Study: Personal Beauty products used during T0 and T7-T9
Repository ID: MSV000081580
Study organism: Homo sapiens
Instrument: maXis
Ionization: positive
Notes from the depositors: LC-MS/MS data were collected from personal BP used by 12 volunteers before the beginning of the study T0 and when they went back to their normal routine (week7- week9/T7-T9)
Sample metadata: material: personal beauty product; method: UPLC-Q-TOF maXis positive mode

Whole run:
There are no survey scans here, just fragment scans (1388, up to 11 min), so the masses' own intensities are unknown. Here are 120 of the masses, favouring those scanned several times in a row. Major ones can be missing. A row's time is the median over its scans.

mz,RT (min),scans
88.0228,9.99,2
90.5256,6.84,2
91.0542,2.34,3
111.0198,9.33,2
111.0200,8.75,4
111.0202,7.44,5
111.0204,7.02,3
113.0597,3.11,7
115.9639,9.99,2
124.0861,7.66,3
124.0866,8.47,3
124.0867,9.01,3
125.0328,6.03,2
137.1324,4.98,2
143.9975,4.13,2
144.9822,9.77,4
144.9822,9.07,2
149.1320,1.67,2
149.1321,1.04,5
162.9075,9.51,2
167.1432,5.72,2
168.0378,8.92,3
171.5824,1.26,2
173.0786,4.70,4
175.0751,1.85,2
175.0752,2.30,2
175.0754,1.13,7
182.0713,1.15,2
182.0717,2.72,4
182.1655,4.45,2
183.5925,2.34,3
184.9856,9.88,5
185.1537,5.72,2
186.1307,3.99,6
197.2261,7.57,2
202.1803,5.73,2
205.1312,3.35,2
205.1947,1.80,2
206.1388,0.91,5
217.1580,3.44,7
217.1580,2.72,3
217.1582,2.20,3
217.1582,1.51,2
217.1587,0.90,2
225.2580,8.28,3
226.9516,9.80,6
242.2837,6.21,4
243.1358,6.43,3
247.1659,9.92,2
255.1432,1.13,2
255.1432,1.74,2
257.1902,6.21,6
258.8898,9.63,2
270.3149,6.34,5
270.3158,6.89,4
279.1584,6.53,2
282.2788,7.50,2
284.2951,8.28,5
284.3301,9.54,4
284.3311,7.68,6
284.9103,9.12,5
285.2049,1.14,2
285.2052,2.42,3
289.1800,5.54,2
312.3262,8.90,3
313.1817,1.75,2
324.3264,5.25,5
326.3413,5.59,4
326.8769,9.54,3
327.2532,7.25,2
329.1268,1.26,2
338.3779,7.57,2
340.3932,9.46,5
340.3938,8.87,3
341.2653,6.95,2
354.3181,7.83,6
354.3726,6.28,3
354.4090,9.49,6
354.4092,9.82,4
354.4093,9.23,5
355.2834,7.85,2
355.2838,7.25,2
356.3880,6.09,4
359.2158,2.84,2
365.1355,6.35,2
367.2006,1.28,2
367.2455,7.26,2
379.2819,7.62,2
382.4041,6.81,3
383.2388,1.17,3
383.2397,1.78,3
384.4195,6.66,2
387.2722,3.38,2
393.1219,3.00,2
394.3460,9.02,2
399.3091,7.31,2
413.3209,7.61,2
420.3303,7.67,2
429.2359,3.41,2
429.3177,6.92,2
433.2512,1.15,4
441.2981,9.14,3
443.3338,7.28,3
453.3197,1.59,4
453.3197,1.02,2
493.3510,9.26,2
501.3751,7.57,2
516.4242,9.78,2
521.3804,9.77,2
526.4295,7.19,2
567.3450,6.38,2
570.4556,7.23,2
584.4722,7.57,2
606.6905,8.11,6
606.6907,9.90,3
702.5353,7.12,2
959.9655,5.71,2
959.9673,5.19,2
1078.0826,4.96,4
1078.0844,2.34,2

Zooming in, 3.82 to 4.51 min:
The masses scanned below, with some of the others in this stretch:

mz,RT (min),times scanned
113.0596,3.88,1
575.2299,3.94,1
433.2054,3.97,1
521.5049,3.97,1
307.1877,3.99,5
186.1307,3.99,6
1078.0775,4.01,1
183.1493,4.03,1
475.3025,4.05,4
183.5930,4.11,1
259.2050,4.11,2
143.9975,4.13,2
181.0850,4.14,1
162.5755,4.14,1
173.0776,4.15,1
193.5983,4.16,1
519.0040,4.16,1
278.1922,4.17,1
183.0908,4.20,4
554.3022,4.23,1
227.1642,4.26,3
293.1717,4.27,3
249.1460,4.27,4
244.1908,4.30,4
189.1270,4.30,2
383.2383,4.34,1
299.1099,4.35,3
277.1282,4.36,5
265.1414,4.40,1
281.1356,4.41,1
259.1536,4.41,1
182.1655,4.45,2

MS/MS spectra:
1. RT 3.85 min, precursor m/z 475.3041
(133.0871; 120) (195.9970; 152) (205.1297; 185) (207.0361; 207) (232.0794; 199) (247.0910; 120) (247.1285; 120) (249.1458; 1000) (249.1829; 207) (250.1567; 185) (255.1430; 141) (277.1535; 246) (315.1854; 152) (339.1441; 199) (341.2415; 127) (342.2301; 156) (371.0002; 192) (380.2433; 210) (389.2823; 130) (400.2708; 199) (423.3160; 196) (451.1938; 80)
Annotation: Best ion formula, uncertain: C26H44NaO6+. Another ion of the same compound would help confirm this. Much of the strong signal is not assigned to this ion.

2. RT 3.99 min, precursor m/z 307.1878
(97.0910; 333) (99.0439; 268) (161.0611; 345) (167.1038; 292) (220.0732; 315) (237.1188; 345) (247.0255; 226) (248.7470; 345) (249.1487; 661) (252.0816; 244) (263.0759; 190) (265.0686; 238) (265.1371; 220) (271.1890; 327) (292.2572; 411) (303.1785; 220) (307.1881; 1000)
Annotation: Best ion formula, uncertain: C16H28NaO4+. Another ion of the same compound would help confirm this.

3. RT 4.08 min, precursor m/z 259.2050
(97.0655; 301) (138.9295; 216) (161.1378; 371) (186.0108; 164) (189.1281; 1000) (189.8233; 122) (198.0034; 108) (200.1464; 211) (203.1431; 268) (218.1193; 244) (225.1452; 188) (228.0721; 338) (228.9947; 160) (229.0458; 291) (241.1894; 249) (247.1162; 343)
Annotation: Best ion formula, uncertain: C18H27O+. Much of the strong signal is not assigned to this ion.

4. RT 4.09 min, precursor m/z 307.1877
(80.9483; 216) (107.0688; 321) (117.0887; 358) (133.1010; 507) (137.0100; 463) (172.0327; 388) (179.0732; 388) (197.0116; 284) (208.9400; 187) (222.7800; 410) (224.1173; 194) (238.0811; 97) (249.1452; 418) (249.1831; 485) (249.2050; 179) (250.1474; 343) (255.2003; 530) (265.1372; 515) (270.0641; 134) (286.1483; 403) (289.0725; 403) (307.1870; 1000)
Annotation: Best ion formula, uncertain: C16H28NaO4+. Another ion of the same compound would help confirm this. Much of the strong signal is not assigned to this ion.

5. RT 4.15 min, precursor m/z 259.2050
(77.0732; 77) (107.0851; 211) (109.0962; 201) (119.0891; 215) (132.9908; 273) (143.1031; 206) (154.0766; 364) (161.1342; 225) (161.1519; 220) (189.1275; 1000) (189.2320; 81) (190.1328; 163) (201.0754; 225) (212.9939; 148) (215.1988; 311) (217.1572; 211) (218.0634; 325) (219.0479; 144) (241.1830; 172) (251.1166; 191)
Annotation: Best ion formula, uncertain: C18H27O+. A better scan would help confirm this. Much of the strong signal is not assigned to this ion.

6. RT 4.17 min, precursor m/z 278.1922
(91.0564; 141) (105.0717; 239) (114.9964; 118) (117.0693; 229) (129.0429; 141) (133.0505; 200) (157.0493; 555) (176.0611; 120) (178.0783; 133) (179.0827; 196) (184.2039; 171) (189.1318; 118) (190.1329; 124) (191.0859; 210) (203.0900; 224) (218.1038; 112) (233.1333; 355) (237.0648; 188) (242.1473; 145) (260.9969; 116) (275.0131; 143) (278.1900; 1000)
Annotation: Best ion formula, uncertain: C20H24N+. Much of the strong signal is not assigned to this ion.

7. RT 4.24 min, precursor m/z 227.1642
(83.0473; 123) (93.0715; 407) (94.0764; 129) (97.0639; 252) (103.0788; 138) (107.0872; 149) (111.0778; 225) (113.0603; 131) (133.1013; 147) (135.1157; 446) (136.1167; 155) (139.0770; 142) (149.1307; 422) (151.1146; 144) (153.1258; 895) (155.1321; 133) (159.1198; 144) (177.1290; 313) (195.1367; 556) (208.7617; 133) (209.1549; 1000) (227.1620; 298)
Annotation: The ion is C13H23O3+. A better scan would help confirm this. Much of the strong signal is not assigned to this ion.

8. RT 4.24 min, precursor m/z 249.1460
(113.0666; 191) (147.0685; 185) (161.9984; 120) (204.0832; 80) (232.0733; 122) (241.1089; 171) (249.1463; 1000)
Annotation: The ion is C13H22NaO3+. Another ion of the same compound would help confirm this.

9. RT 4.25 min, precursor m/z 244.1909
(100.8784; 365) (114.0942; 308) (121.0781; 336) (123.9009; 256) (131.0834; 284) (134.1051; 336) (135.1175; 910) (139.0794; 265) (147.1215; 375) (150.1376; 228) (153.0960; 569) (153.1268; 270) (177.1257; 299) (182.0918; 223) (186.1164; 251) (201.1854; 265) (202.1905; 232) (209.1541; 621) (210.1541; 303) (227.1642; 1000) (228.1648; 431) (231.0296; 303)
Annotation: The ion is C13H26NO3+. Much of the strong signal is not assigned to this ion.

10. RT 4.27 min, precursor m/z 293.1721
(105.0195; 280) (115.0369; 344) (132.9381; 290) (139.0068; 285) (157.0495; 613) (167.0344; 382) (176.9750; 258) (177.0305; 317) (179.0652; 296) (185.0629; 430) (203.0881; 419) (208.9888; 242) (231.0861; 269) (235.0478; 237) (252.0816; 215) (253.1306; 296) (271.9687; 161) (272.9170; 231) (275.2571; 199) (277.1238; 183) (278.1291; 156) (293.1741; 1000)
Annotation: Best ion formula, uncertain: C15H26NaO4+. Another ion of the same compound would help confirm this. Much of the strong signal is not assigned to this ion.

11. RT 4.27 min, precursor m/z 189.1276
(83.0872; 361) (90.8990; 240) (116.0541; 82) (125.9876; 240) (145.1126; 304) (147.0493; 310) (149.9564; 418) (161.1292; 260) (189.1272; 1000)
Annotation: Best ion formula, uncertain: C13H17O+. Another ion of the same compound would help confirm this. Much of the strong signal is not assigned to this ion.

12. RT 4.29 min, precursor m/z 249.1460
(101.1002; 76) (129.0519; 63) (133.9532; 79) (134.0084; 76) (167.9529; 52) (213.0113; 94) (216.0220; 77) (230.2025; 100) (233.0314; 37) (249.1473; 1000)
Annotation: Best ion formula, uncertain: C13H22NaO3+. Another ion of the same compound would help confirm this.

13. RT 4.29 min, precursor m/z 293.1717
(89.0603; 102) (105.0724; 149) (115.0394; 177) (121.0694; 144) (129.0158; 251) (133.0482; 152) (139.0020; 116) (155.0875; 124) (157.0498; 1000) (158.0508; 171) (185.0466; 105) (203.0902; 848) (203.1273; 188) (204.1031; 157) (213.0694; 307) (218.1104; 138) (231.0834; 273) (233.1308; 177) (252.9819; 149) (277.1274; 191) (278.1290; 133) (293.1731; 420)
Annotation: Best ion formula, uncertain: C12H25N2O6+.
Annotated peaks: 293.1731 C12H25N2O6+ precursor; 204.1031 C12H14NO2+; 203.1273 C10H19O4+ loss of C2H6N2O2; 203.0902 C9H15O5+ loss of C3H10N2O; 157.0498 C7H9O4+; 133.0482 C5H9O4+; 115.0394 C5H7O3+; 89.0603 C4H9O2+

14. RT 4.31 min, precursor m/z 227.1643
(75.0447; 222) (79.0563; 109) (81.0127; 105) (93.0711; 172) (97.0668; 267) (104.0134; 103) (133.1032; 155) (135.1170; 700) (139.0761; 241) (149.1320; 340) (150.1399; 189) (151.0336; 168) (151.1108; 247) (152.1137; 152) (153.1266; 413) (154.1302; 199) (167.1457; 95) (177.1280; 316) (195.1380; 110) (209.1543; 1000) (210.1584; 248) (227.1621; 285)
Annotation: The ion is C13H23O3+.
Annotated peaks: 227.1621 C13H23O3+ precursor; 209.1543 C13H21O2+ loss of H2O; 195.1380 C12H19O2+ loss of CH4O; 177.1280 C12H17O+; 153.1266 C10H17O+ loss of C3H6O2; 151.1108 C10H15O+ loss of C3H8O2; 149.1320 C11H17+ loss of C2H6O3; 139.0761 C8H11O2+ loss of C5H12O; 135.1170 C10H15+ loss of C3H8O3; 93.0711 C7H9+; 75.0447 C3H7O2+

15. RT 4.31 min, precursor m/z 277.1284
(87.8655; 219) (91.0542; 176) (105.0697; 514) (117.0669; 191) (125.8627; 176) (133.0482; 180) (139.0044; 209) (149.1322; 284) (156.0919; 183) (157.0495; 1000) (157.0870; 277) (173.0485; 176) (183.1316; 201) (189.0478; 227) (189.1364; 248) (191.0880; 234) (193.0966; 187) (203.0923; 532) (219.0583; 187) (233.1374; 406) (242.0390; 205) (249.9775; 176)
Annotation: [M+H]+ of C12H20O7; best candidate, uncertain: Triethyl citrate, CCOC(=O)CC(O)(CC(=O)OCC)C(=O)OCC. Much of the strong signal is not assigned to this ion.

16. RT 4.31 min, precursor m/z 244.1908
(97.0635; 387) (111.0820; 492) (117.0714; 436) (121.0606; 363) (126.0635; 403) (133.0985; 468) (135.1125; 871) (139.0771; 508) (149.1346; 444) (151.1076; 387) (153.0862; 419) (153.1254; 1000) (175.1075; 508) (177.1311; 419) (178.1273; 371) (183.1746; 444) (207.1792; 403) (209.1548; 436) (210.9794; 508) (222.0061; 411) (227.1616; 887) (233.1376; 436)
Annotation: The ion is C13H26NO3+. Much of the strong signal is not assigned to this ion.

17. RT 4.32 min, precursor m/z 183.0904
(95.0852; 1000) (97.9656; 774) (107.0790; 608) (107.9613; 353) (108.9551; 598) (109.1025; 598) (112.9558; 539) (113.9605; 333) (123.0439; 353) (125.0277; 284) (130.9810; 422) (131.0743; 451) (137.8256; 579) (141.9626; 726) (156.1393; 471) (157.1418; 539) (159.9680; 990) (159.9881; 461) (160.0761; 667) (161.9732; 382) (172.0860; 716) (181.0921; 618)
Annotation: Fragments with one fitting formula: 109.1025 C8H13+.

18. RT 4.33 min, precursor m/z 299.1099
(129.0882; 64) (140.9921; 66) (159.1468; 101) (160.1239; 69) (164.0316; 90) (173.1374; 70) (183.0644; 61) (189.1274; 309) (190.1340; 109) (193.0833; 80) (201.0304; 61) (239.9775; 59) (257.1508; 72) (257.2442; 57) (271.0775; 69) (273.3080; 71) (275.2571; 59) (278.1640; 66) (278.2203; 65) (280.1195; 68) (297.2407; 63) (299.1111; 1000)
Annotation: Best ion formula, uncertain: C12H20NaO7+. Another ion of the same compound would help confirm this.

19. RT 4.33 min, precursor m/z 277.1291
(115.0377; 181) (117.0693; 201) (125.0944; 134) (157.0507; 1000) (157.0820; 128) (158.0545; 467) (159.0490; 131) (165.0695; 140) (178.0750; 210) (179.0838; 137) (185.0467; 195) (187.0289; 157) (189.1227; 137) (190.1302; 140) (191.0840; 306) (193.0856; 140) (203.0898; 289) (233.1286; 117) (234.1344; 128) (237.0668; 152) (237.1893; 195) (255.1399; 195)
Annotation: [M+H]+ of C12H20O7; best candidate, uncertain: Triethyl citrate, CCOC(=O)CC(O)(CC(=O)OCC)C(=O)OCC. Much of the strong signal is not assigned to this ion.

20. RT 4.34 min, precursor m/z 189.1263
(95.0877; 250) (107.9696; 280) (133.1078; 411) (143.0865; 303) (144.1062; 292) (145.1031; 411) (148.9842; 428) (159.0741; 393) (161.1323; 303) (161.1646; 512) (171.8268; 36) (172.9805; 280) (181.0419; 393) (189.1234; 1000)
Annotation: Best ion formula, uncertain: C11H18NaO+. Another ion of the same compound would help confirm this. Much of the strong signal is not assigned to this ion.

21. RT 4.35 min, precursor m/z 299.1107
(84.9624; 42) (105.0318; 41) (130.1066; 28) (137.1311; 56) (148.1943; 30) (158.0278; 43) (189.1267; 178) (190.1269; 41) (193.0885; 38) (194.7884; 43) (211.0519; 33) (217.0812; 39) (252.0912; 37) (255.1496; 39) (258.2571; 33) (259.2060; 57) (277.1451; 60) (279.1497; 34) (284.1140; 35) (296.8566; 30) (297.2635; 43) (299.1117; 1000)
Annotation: Best ion formula, uncertain: C12H20NaO7+. Another ion of the same compound would help confirm this.

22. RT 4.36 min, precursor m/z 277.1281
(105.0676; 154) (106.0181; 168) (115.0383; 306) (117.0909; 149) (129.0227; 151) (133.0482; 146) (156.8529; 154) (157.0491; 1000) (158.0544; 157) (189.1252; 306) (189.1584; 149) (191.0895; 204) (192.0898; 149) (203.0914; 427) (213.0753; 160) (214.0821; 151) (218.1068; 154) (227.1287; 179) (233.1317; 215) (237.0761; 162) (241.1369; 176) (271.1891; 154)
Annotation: [M+H]+ of C12H20O7; best candidate, uncertain: Triethyl citrate, CCOC(=O)CC(O)(CC(=O)OCC)C(=O)OCC. Much of the strong signal is not assigned to this ion.

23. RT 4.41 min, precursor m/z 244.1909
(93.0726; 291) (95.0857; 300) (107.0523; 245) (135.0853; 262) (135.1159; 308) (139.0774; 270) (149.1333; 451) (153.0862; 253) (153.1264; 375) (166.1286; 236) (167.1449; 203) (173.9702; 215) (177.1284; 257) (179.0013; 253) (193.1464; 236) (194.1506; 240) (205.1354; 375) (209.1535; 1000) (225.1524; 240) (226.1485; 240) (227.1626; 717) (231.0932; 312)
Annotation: The ion is C13H26NO3+. Much of the strong signal is not assigned to this ion.

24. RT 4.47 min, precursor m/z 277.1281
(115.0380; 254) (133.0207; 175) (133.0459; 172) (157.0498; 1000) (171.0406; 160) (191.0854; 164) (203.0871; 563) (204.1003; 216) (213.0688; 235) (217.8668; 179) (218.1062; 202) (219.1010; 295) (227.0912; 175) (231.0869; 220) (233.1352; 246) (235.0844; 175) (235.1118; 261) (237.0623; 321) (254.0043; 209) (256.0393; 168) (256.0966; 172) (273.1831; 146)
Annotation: [M+H]+ of C12H20O7; best candidate, uncertain: Triethyl citrate, CCOC(=O)CC(O)(CC(=O)OCC)C(=O)OCC. Much of the strong signal is not assigned to this ion.

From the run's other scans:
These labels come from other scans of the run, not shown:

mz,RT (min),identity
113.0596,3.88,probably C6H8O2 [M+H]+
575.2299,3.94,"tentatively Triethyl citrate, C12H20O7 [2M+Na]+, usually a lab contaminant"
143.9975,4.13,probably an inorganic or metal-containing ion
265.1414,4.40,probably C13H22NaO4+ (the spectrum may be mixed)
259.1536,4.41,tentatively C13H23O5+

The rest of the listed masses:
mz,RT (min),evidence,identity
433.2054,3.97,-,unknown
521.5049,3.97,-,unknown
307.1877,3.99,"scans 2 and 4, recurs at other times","tentatively C16H28NaO4+ (perhaps background, or a peak's tail)"
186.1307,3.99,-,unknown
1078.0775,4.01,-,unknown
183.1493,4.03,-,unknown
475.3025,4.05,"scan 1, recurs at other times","tentatively C26H44NaO6+ (the spectrum may be mixed) (perhaps background, or a peak's tail)"
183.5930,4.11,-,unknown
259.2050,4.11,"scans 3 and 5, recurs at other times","tentatively C18H27O+ (the spectrum may be mixed) (perhaps background, or a peak's tail)"
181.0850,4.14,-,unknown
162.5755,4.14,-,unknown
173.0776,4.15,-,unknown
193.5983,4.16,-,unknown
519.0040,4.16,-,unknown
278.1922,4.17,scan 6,tentatively C20H24N+ (the spectrum may be mixed)
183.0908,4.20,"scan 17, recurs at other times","unknown (perhaps background, or a peak's tail)"
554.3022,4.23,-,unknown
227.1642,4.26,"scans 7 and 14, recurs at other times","probably C13H23O3+ (the spectrum may be mixed) (perhaps background, or a peak's tail)"
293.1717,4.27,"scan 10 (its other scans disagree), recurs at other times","tentatively C15H26NaO4+ (the spectrum may be mixed) (perhaps background, or a peak's tail)"
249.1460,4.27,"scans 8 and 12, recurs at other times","probably C13H22NaO3+ (perhaps background, or a peak's tail)"
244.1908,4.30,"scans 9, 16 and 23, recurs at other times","probably C13H26NO3+ (the spectrum may be mixed) (perhaps background, or a peak's tail)"
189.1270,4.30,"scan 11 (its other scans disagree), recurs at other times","tentatively C13H17O+ (the spectrum may be mixed) (perhaps background, or a peak's tail)"
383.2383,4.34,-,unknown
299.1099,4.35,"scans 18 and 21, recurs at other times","tentatively C12H20NaO7+ (perhaps background, or a peak's tail)"
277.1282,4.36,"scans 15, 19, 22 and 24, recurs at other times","tentatively Triethyl citrate, C12H20O7 [M+H]+ (the spectrum may be mixed), usually a lab contaminant (perhaps background, or a peak's tail)"
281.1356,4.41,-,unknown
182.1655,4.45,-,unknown